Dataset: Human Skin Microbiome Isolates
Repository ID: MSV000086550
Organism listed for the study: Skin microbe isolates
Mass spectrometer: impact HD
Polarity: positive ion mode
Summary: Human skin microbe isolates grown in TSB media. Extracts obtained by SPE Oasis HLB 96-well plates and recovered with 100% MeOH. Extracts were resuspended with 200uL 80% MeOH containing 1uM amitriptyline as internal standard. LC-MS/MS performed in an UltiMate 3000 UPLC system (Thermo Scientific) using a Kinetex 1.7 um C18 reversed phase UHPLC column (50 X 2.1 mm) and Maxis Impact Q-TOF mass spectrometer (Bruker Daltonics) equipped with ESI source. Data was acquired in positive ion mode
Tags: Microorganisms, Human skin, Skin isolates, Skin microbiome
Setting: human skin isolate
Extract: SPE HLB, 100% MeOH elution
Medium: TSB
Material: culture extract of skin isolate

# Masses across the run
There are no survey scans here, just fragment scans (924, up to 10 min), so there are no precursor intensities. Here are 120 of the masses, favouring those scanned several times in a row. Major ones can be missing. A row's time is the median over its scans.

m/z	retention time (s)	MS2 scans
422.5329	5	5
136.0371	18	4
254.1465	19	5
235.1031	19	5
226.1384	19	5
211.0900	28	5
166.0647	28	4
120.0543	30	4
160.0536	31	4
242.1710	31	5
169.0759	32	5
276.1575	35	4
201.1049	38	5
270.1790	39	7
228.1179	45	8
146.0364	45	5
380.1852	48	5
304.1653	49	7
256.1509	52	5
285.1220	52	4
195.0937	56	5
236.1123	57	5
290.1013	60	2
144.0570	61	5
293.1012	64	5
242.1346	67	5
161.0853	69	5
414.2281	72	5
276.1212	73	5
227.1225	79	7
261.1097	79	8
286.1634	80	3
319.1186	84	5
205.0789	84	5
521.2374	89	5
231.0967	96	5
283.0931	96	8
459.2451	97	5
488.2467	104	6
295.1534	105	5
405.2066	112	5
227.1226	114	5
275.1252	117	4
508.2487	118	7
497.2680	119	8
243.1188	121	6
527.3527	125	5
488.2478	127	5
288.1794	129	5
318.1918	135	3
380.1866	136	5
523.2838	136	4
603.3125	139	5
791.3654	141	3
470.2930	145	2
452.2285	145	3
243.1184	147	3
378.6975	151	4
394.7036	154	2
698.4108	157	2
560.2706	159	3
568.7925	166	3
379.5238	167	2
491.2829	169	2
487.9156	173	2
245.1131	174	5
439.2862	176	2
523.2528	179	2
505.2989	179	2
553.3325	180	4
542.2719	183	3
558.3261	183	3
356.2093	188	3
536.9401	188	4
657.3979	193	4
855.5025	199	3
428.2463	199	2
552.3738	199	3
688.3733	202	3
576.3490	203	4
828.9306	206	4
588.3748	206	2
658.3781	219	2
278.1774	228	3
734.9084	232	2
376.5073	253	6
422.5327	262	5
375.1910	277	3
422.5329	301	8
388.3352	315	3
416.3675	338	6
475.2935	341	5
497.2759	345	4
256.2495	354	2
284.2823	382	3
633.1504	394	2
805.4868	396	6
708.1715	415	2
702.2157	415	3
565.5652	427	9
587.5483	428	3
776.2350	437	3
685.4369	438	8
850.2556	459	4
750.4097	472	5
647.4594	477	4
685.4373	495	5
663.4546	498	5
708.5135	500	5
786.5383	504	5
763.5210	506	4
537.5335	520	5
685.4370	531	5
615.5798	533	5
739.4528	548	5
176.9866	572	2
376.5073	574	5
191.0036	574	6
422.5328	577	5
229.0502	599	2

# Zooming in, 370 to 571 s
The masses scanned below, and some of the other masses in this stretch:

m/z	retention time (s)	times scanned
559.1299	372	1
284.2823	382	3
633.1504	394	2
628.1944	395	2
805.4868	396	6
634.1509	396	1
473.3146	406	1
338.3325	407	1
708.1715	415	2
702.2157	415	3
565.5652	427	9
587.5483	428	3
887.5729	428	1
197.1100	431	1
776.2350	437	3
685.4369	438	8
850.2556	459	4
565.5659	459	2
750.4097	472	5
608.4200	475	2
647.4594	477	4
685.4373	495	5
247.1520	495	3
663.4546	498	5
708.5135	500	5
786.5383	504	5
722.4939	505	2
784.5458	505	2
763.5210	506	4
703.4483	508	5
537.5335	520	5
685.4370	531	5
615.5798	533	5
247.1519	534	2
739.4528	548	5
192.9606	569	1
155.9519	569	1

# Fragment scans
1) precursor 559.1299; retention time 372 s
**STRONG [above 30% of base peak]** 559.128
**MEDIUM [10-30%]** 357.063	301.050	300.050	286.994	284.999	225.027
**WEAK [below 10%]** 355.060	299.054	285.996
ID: Best ion formula, uncertain: C26H25ClN6NaO3S+. A better scan would help confirm this.
Chance of each structure for C26H25ClN6O3S [M+Na]+: N#CCCN(C1CCCC1)S(=O)(=O)c1ccc(Nc2ncc3c(n2)-c2ccc(Cl)cc2NC(=O)C3)cc1 (0.08); [C-]#[N+]CCN(C1CCCC1)S(=O)(=O)c1ccc(Nc2ncc3c(n2)-c2ccc(Cl)cc2NC(=O)C3)cc1 (0.03); something else (0.89)
Peak assignments: 559.128 = precursor; 300.050 = C13H12ClN3NaO2+; 299.054 = C15H8N4NaO2+; 225.027 = C10H6N2NaO3+

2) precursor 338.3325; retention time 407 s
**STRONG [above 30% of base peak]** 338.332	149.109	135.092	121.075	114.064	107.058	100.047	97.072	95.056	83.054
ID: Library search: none. Formula: undetermined. Low-mass fragments fit 135.092 C8H11N2+.

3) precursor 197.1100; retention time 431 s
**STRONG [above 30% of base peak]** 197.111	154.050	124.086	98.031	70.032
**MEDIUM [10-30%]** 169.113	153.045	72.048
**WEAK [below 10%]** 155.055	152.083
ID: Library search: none. Formula: undetermined.

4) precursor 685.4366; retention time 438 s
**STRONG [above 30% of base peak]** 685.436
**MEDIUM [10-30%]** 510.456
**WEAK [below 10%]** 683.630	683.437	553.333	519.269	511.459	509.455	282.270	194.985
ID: Best ion formula, uncertain: C37H67O7P2+. A better scan would help confirm this.

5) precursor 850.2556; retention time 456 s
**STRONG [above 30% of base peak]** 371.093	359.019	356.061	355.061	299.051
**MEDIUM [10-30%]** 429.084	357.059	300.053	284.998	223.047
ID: Best ion formula, uncertain: C42H44NO18+. Another ion of the same compound would help confirm this.
Peak assignments: 429.084 = C24H15NO7+•; 371.093 = C23H15O5+; 356.061 = C14H14NO10+; 223.047 = C10H9NO5+•

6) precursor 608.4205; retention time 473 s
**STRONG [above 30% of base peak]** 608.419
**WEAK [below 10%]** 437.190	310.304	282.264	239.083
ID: Best ion formula, uncertain: C31H64NO6P2+. A better scan would help confirm this.

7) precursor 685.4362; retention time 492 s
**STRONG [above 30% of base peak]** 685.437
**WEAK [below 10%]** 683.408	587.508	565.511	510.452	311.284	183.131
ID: The ion is C42H63NaO4P+. Another ion of the same compound would help confirm this.

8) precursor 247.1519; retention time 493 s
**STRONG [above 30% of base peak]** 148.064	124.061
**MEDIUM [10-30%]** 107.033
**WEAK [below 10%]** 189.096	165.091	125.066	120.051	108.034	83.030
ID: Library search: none. Formula: undetermined. Low-mass fragments fit 107.033 C3H7O4+.

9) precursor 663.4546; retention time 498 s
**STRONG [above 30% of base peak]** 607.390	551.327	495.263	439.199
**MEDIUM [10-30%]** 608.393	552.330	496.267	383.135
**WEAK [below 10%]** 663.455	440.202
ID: [M+H]+, C42H63O4P, c1c(C(C)(C)C)ccc(OP(=O)(Oc2ccc(C(C)(C)C)cc2C(C)(C)C)Oc2ccc(C(C)(C)C)cc2C(C)(C)C)c1C(C)(C)C, Tris(2,4-di-tert-butylphenyl)phosphate [level 2].
Peak assignments: 663.455 = precursor; 607.390 = C38H56O4P+ loss of C4H8; 551.327 = C34H48O4P+

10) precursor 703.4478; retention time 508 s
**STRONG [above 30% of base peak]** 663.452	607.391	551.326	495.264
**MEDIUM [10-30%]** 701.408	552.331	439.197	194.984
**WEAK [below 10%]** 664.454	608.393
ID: Best ion formula, uncertain: C42H65NaO5P+.
Peak assignments: 607.391 = C38H56O4P+ loss of C4H9NaO; 551.326 = C32H49NaO4P+

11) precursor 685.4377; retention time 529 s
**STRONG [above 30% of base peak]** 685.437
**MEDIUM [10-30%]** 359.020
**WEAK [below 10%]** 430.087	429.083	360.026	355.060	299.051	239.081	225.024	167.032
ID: Best ion formula, uncertain: C42H63NaO4P+. Another ion of the same compound would help confirm this.

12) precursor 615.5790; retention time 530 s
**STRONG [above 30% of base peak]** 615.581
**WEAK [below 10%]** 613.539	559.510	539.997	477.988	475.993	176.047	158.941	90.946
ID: Reads as inorganic or metal-containing ion.

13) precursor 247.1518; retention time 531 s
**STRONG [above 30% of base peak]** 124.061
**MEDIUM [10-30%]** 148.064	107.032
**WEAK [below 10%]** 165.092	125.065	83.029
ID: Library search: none. Formula: undetermined.

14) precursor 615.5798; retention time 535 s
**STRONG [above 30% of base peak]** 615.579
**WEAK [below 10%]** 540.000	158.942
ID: Reads as inorganic or metal-containing ion. A better scan would help confirm this.

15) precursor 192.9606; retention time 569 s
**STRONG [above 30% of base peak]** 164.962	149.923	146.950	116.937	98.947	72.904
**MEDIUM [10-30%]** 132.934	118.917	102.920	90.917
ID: Reads as inorganic or metal-containing ion.

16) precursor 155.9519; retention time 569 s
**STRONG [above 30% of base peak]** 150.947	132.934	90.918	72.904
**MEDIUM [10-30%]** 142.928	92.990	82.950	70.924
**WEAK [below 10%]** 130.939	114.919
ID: Reads as inorganic or metal-containing ion.

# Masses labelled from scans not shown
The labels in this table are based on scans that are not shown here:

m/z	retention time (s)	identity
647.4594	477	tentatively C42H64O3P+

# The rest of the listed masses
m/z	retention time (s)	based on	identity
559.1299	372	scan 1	tentatively C26H25ClN6NaO3S+
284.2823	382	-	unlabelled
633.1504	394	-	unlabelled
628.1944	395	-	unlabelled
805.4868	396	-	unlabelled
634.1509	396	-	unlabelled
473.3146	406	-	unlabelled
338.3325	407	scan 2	unlabelled
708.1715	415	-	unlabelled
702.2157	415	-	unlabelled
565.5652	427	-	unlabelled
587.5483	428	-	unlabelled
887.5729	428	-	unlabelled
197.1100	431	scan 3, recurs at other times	unlabelled (perhaps background, or a peak's tail)
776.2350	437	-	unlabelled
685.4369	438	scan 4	tentatively C37H67O7P2+
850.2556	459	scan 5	tentatively C42H44NO18+
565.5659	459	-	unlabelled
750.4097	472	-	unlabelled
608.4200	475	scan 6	tentatively C31H64NO6P2+
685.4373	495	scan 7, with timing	probably [M+Na]+ of the molecule that gives 663.4546 (putatively Tris(2,4-di-tert-butylphenyl)phosphate), usually a lab contaminant
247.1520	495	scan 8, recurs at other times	unlabelled (perhaps background, or a peak's tail)
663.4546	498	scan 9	putatively Tris(2,4-di-tert-butylphenyl)phosphate, C42H63O4P [M+H]+, usually a lab contaminant
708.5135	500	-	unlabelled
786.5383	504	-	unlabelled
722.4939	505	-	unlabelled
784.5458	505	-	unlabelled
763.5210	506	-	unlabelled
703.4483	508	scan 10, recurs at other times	tentatively C42H65NaO5P+ (perhaps background, or a peak's tail)
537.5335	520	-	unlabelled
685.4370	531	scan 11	tentatively C42H63NaO4P+
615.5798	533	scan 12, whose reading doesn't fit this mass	unlabelled
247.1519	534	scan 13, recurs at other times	unlabelled (perhaps background, or a peak's tail)
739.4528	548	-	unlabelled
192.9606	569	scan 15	probably an inorganic or metal-containing ion
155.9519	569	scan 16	probably an inorganic or metal-containing ion

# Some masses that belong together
- At 498 s, 2 masses probably come from one molecule, putatively Tris(2,4-di-tert-butylphenyl)phosphate (C42H63O4P), usually a lab contaminant: 663.4546 [M+H]+ and 685.4373 [M+Na]+.